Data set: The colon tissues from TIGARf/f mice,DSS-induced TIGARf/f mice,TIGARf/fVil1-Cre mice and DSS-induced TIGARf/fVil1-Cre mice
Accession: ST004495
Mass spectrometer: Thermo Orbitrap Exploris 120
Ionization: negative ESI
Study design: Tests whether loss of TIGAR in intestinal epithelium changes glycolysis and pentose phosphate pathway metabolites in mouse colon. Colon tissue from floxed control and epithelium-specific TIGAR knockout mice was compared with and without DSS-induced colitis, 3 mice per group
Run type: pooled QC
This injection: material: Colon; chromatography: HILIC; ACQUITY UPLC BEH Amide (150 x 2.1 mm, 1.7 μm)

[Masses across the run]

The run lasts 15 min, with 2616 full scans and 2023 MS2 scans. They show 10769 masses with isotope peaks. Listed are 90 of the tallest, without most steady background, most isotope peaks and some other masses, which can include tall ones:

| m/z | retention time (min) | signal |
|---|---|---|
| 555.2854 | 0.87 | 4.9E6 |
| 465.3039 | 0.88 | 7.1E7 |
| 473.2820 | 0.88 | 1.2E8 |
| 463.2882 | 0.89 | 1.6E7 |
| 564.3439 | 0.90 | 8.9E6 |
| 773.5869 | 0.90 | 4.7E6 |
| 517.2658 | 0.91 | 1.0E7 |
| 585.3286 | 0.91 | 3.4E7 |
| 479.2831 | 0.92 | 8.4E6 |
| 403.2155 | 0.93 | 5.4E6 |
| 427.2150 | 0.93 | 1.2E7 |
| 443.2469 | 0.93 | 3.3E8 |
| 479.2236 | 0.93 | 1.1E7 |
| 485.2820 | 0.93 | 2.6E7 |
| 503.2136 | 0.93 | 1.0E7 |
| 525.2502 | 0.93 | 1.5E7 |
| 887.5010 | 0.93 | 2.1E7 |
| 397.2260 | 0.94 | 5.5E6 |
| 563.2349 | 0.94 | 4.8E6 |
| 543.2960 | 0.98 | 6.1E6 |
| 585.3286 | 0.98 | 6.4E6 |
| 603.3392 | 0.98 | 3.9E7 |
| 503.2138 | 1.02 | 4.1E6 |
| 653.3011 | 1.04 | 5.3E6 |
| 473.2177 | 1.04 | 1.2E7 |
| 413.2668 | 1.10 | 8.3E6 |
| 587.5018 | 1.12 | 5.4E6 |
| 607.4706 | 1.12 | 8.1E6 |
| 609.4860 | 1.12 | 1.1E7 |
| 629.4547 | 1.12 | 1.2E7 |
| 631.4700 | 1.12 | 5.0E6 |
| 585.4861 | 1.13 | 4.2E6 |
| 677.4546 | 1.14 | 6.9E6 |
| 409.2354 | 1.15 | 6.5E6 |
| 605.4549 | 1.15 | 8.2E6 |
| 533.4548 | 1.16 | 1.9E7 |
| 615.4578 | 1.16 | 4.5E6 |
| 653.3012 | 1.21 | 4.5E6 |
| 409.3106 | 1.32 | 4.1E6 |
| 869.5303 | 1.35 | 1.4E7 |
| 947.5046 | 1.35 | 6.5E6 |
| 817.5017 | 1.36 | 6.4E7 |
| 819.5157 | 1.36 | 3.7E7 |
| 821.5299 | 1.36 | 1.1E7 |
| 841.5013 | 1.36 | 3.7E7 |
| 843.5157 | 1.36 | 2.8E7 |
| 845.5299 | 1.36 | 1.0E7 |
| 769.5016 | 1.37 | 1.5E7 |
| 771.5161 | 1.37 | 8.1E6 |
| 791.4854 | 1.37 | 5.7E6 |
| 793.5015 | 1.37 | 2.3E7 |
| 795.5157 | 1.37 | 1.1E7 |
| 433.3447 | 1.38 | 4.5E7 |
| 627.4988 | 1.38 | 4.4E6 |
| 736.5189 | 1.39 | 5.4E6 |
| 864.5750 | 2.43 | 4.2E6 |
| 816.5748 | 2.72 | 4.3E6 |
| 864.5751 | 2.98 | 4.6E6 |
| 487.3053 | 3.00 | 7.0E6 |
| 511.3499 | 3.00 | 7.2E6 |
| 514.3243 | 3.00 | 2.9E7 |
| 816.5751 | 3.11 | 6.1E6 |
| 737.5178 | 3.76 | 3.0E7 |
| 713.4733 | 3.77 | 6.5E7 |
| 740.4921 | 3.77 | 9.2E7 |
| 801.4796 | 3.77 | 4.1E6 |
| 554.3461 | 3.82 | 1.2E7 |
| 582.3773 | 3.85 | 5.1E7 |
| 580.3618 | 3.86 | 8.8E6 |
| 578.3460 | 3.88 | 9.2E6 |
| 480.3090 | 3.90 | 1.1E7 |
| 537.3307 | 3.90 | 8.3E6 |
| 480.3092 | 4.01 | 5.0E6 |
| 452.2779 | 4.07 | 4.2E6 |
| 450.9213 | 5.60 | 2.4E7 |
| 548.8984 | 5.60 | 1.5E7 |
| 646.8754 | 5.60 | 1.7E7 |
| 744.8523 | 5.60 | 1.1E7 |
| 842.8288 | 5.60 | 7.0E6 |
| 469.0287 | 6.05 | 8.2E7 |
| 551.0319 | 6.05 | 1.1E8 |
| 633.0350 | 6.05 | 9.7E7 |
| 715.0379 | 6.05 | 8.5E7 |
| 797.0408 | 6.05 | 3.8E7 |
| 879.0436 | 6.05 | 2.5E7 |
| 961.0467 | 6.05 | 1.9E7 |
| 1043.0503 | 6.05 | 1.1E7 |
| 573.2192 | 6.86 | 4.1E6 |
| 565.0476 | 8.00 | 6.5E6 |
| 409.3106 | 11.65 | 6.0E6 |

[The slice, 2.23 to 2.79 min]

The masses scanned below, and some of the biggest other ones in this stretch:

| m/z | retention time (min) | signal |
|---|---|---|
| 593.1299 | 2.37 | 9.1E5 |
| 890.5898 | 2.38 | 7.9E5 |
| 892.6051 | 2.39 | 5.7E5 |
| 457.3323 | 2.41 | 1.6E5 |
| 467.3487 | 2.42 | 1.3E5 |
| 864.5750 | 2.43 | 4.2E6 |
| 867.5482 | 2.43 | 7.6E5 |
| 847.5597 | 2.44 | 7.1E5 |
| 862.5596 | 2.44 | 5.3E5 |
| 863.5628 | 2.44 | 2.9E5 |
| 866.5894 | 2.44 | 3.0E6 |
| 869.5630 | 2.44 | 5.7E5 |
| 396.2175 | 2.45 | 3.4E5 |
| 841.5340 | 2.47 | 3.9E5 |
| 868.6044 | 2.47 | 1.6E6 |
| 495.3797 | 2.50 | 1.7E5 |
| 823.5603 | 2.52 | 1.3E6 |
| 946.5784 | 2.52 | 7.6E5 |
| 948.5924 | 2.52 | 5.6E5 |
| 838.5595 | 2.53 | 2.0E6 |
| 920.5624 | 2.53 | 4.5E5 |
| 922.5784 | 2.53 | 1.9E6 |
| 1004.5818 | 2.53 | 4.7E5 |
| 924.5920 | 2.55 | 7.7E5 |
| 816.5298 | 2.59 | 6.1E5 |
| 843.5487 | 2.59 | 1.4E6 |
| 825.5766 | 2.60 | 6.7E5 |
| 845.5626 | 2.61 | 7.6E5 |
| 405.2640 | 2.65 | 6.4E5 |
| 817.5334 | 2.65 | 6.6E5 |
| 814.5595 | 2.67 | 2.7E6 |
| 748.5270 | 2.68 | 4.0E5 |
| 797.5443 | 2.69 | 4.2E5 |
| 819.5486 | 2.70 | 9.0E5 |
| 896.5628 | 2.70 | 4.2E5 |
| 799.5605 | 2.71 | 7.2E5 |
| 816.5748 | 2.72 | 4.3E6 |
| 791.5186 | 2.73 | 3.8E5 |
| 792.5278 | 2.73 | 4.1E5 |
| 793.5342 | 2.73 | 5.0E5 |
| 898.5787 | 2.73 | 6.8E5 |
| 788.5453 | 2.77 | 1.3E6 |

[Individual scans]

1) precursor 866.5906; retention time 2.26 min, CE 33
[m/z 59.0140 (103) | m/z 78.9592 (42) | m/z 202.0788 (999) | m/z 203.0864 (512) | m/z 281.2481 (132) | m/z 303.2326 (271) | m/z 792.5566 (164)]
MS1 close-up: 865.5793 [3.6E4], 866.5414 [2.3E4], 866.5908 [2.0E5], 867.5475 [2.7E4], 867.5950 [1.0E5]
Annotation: Fragments are those of a phosphatidylcholine. Mass fits PC 18:1_20:4, C46H82NO8P, as [M+CH3COO]-. Chain lengths come from the fragments; sn-positions and double-bond positions are open.
Assigned peaks:
- m/z 59.0140 C2H3O2-
- m/z 78.9592 O3P-
- m/z 281.2481 C18H33O2-
- m/z 303.2326 C20H31O2-
- m/z 792.5566 C45H79NO8P- (C3H6O2 lost)

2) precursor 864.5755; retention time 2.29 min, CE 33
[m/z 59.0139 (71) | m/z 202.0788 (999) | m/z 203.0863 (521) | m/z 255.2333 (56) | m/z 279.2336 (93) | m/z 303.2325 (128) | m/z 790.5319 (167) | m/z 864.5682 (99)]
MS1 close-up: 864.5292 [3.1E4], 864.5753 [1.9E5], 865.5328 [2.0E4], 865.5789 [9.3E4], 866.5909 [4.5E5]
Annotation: Ion formula probably C48H83NO10P-. Likely class: Glycerophospholipids.
Assigned peaks:
- m/z 59.0139 C2H3O2-
- m/z 255.2333 C16H31O2-
- m/z 279.2336 C18H31O2-
- m/z 303.2325 C20H31O2-
- m/z 864.5682 precursor

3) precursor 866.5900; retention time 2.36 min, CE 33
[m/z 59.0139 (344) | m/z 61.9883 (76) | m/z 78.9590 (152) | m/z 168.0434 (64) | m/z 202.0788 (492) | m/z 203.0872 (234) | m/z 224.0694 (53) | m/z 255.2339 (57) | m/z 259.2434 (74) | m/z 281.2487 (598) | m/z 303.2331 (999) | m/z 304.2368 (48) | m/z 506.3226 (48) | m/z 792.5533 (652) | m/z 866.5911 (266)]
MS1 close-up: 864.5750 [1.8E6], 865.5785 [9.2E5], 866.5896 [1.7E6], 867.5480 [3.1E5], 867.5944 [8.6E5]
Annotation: PC 18:1_20:4, C46H82NO8P, [M+CH3COO]-; phosphatidylcholine by its class-specific fragments.
Assigned peaks:
- m/z 59.0139 C2H3O2-
- m/z 78.9590 O3P-
- m/z 168.0434 C4H11NO4P-
- m/z 224.0694 C7H15NO5P-
- m/z 259.2434 C19H31-
- m/z 281.2487 C18H33O2-
- m/z 303.2331 C20H31O2-
- m/z 792.5533 C45H79NO8P- (C3H6O2 lost)
- m/z 866.5911 precursor

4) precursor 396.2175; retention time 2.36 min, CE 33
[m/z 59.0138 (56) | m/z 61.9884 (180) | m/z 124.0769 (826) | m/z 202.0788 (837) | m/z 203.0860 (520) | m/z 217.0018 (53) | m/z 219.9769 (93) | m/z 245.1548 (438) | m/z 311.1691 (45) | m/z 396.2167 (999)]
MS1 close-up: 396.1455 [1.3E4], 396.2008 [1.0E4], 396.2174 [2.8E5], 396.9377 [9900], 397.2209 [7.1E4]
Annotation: Small ions: 124.0769 C7H10NO-, 59.0138 C2H3O2-.

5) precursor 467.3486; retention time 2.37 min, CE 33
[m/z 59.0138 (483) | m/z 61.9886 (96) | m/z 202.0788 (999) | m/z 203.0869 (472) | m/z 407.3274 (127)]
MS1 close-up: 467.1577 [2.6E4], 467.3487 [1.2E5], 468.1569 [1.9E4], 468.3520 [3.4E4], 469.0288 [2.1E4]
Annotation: Mass differences fit C2H4O2 to 407.3274. Small ions: 59.0138 C2H3O2-.

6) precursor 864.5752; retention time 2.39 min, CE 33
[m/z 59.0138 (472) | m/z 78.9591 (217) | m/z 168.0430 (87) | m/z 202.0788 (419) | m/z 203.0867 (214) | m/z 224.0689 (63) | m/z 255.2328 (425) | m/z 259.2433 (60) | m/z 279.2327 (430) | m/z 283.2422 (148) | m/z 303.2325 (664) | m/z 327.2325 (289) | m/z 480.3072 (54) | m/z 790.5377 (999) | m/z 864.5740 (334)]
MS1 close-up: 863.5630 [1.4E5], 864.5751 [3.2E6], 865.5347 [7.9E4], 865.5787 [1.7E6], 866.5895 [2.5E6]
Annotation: phosphatidylcholine; PC 38:6; C46H80NO8P; [M+CH3COO]-.
Assigned peaks:
- m/z 59.0138 C2H3O2-
- m/z 78.9591 O3P-
- m/z 168.0430 C4H11NO4P-
- m/z 224.0689 C7H15NO5P-
- m/z 255.2328 C16H31O2-
- m/z 259.2433 C19H31-
- m/z 279.2327 C18H31O2-
- m/z 283.2422 C21H31-
- m/z 303.2325 C20H31O2-
- m/z 327.2325 C22H31O2-
- m/z 790.5377 C45H77NO8P- (C3H6O2 lost)
- m/z 864.5740 precursor

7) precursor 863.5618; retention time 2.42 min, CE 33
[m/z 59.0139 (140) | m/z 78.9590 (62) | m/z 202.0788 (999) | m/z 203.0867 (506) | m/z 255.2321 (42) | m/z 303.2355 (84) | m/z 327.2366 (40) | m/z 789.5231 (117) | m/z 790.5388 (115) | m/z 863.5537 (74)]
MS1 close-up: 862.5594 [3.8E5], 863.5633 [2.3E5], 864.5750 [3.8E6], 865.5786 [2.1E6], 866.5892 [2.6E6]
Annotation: Likely the lipid PC 38:7 (C46H78NO8P, [M+CH3COO]-). The selected precursor is its M+1 isotope peak.

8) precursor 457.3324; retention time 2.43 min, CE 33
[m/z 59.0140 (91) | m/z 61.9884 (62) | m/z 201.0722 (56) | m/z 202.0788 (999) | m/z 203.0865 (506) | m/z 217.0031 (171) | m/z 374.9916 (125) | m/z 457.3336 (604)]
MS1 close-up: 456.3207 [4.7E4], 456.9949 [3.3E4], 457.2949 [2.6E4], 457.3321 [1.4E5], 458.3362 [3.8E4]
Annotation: Small ions: 59.0140 C2H3O2-. Tentative formulas, best first: C29H45O4- 0.79. If right, neutral C29H46O4, [M-H]-.

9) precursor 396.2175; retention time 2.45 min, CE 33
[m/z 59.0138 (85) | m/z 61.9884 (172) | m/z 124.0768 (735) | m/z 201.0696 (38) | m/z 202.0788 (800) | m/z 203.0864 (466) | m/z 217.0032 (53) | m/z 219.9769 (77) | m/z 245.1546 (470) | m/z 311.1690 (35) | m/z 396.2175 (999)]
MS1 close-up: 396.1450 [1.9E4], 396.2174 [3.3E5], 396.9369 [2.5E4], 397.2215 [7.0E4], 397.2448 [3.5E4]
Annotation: Tentative formulas, best first: C24H30NO4- 0.86. If C24H30NO4-: assigned ions: 245.1546 C16H21O2-, 124.0768 C7H10NO-, 59.0138 C2H3O2-.

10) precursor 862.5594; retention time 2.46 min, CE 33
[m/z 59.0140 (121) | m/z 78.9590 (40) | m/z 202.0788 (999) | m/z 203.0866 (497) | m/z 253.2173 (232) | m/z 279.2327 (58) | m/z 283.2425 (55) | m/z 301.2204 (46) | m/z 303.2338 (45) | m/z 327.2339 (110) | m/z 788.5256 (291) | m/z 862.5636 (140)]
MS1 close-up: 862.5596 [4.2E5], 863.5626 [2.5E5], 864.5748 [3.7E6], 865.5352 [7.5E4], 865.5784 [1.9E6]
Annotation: [M+CH3COO]- of PC 16:1_22:6, C46H78NO8P (rule-based lipid annotation).
Assigned peaks:
- m/z 59.0140 C2H3O2-
- m/z 78.9590 O3P-
- m/z 253.2173 C16H29O2-
- m/z 279.2327 C18H31O2-
- m/z 283.2425 C21H31-
- m/z 303.2338 C20H31O2-
- m/z 788.5256 C45H75NO8P- (C3H6O2 lost)
- m/z 862.5636 precursor

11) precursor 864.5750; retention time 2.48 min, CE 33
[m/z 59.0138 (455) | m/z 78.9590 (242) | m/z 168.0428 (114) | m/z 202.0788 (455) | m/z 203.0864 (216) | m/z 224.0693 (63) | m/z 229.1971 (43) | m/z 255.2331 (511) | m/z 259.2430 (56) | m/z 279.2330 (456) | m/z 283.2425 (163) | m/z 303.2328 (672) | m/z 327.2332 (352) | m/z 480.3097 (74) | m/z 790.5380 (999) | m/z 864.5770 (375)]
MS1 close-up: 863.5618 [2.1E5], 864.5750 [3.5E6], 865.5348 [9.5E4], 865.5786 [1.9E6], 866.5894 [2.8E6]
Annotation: phosphatidylcholine; PC 38:6; C46H80NO8P; [M+CH3COO]-. Sum composition; the individual chains are not resolved.
Assigned peaks:
- m/z 59.0138 C2H3O2-
- m/z 78.9590 O3P-
- m/z 168.0428 C4H11NO4P-
- m/z 224.0693 C7H15NO5P-
- m/z 255.2331 C16H31O2-
- m/z 259.2430 C19H31-
- m/z 279.2330 C18H31O2-
- m/z 283.2425 C21H31-
- m/z 303.2328 C20H31O2-
- m/z 327.2332 C22H31O2-
- m/z 480.3097 C23H47NO7P-
- m/z 790.5380 C45H77NO8P- (C3H6O2 lost)
- m/z 864.5770 precursor

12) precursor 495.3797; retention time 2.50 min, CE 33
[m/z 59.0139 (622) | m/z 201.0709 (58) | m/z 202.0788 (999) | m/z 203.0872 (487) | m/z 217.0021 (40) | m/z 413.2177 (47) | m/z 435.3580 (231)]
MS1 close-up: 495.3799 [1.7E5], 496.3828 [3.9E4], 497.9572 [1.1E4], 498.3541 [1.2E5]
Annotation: Mass differences fit C2H4O2 to 435.3580. Small ions: 59.0139 C2H3O2-.

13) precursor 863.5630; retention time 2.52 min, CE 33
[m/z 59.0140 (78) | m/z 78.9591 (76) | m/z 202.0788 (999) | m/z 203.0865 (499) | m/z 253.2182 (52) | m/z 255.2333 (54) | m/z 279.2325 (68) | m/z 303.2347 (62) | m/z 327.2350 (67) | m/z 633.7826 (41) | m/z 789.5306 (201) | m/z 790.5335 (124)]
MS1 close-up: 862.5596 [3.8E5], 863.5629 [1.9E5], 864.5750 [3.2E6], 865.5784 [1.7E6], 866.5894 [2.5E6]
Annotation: Likely the lipid PC 38:7 (C46H78NO8P, [M+CH3COO]-). The selected precursor is its M+1 isotope peak.

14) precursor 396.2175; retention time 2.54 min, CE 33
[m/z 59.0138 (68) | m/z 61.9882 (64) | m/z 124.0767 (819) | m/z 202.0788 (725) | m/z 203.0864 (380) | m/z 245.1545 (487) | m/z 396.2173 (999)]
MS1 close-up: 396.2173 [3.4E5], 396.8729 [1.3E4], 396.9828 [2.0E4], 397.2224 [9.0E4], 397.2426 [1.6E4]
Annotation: Best formula C24H31NO4 as [M-H]-; not identified further.
Assigned peaks:
- m/z 59.0138 C2H3O2-
- m/z 124.0767 C7H10NO-
- m/z 245.1545 C16H21O2-
- m/z 396.2173 precursor

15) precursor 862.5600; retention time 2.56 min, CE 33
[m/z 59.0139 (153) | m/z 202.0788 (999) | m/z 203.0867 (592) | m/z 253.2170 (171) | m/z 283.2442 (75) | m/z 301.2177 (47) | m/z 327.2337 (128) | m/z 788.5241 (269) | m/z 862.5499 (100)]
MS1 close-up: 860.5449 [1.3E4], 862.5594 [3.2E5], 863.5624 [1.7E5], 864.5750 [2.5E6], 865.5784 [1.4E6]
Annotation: Likely formula C46H78NO8P ([M+CH3COO]-, ion C48H81NO10P-).
Assigned peaks:
- m/z 59.0139 C2H3O2-
- m/z 253.2170 C16H29O2-
- m/z 301.2177 C20H29O2-
- m/z 327.2337 C22H31O2-
- m/z 788.5241 C45H75NO8P- (C3H6O2 lost)
- m/z 862.5499 precursor

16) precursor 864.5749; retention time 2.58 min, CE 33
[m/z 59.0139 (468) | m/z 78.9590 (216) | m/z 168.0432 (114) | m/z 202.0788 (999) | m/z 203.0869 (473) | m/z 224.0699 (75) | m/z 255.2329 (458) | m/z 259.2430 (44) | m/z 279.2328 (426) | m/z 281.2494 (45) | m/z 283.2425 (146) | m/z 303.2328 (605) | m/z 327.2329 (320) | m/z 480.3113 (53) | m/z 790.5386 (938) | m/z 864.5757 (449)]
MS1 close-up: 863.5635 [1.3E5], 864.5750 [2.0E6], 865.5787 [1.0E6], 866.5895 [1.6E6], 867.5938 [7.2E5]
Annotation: PC 38:6, C46H80NO8P, [M+CH3COO]-; phosphatidylcholine by its class-specific fragments.
Assigned peaks:
- m/z 59.0139 C2H3O2-
- m/z 78.9590 O3P-
- m/z 168.0432 C4H11NO4P-
- m/z 224.0699 C7H15NO5P-
- m/z 255.2329 C16H31O2-
- m/z 259.2430 C19H31-
- m/z 279.2328 C18H31O2-
- m/z 281.2494 C18H33O2-
- m/z 283.2425 C21H31-
- m/z 303.2328 C20H31O2-
- m/z 327.2329 C22H31O2-
- m/z 480.3113 C30H42NO4-
- m/z 790.5386 C45H77NO8P- (C3H6O2 lost)
- m/z 864.5757 precursor

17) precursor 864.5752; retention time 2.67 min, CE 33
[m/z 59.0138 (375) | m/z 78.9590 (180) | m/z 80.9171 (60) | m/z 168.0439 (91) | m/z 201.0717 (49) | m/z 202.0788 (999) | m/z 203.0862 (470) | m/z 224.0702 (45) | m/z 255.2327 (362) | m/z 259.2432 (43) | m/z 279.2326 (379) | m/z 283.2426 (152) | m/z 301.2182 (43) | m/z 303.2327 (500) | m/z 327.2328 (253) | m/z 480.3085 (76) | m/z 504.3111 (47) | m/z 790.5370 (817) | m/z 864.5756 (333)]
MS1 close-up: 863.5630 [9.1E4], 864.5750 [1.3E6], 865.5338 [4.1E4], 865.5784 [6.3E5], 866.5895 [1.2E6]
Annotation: [M+CH3COO]- of PC 38:6, C46H80NO8P (rule-based lipid annotation).
Assigned peaks:
- m/z 59.0138 C2H3O2-
- m/z 78.9590 O3P-
- m/z 168.0439 C4H11NO4P-
- m/z 224.0702 C7H15NO5P-
- m/z 255.2327 C16H31O2-
- m/z 259.2432 C19H31-
- m/z 279.2326 C18H31O2-
- m/z 283.2426 C21H31-
- m/z 301.2182 C20H29O2-
- m/z 303.2327 C20H31O2-
- m/z 327.2328 C22H31O2-
- m/z 480.3085 C23H47NO7P-
- m/z 790.5370 C45H77NO8P- (C3H6O2 lost)
- m/z 864.5756 precursor

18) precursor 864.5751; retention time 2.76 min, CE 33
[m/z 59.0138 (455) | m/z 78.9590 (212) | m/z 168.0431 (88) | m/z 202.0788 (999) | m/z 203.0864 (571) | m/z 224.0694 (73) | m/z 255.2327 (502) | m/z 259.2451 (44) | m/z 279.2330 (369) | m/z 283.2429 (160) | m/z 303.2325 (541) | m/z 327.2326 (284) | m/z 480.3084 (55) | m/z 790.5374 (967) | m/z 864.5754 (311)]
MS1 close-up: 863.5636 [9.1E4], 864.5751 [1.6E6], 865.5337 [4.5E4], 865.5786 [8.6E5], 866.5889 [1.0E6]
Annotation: PC 38:6, C46H80NO8P, [M+CH3COO]-; phosphatidylcholine by its class-specific fragments.
Assigned peaks:
- m/z 59.0138 C2H3O2-
- m/z 78.9590 O3P-
- m/z 168.0431 C4H11NO4P-
- m/z 224.0694 C7H15NO5P-
- m/z 255.2327 C16H31O2-
- m/z 279.2330 C18H31O2-
- m/z 283.2429 C21H31-
- m/z 303.2325 C20H31O2-
- m/z 327.2326 C22H31O2-
- m/z 480.3084 C23H47NO7P-
- m/z 790.5374 C45H77NO8P- (C3H6O2 lost)
- m/z 864.5754 precursor

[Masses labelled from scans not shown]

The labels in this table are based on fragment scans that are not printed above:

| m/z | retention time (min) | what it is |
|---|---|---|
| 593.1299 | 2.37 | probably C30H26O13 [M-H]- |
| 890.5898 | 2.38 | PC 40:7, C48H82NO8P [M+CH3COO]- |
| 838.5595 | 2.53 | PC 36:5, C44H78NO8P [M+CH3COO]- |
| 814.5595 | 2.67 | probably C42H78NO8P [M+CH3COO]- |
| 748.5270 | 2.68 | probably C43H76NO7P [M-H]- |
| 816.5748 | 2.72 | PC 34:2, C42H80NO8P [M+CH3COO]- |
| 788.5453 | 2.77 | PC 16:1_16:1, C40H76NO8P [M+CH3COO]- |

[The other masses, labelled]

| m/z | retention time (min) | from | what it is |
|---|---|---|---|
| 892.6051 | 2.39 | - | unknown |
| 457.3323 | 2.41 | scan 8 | unknown |
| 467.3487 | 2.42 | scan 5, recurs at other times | unknown (perhaps background, or a peak's tail) |
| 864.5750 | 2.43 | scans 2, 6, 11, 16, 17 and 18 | PC 38:6, C46H80NO8P [M+CH3COO]- |
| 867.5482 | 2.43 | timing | probably [M+NO3]- of the molecule that gives 864.5750 (PC 38:6) |
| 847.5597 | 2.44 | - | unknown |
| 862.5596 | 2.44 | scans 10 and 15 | PC 16:1_22:6, C46H78NO8P [M+CH3COO]- |
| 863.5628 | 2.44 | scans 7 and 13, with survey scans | probably an isotope peak of 862.5596 |
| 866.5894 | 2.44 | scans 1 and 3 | PC 18:1_20:4, C46H82NO8P [M+CH3COO]- |
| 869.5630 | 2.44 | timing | probably [M+NO3]- of the molecule that gives 866.5894 (PC 18:1_20:4) |
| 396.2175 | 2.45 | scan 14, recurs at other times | probably C24H31NO4 [M-H]- (perhaps background, or a peak's tail) |
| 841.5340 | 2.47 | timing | probably [M+NO3]- of the molecule that gives 838.5595 (PC 36:5) |
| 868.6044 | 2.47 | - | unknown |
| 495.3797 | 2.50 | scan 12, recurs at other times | unknown (perhaps background, or a peak's tail) |
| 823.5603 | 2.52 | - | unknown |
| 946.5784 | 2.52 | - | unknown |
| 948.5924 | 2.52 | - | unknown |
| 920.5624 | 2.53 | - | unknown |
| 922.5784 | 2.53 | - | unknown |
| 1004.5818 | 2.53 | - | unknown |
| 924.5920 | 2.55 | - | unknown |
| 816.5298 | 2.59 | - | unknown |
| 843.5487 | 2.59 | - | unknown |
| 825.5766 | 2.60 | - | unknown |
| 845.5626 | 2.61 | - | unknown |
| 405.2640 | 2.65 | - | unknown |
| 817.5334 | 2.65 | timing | probably [M+NO3]- of the molecule that gives 814.5595 (C42H78NO8P) |
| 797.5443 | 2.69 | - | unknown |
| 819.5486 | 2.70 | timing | probably [M+NO3]- of the molecule that gives 816.5748 (PC 34:2) |
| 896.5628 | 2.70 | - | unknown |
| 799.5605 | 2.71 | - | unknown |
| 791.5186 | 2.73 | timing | probably [M+NO3]- of the molecule that gives 788.5453 (PC 16:1_16:1) |
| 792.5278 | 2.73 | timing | probably [M+Cl]- of the molecule that gives 816.5748 (PC 34:2) |
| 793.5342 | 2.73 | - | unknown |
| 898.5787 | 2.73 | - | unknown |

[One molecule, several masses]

- At 2.43 min, 2 masses probably come from one molecule, PC 38:6 (C46H80NO8P): 864.5750 [M+CH3COO]- and 867.5482 [M+NO3]-.
- At 2.44 min, 2 masses probably come from one molecule, PC 18:1_20:4 (C46H82NO8P): 866.5894 [M+CH3COO]- and 869.5630 [M+NO3]-.
- At 2.53 min, 2 masses probably come from one molecule, PC 36:5 (C44H78NO8P): 838.5595 [M+CH3COO]- and 841.5340 [M+NO3]-.
- At 2.67 min, 2 masses probably come from one molecule, C42H78NO8P: 814.5595 [M+CH3COO]- and 817.5334 [M+NO3]-.
- At 2.72 min, 3 masses probably come from one molecule, PC 34:2 (C42H80NO8P): 816.5748 [M+CH3COO]-, 792.5278 [M+Cl]- and 819.5486 [M+NO3]-.
- At 2.77 min, 2 masses probably come from one molecule, PC 16:1_16:1 (C40H76NO8P): 788.5453 [M+CH3COO]- and 791.5186 [M+NO3]-.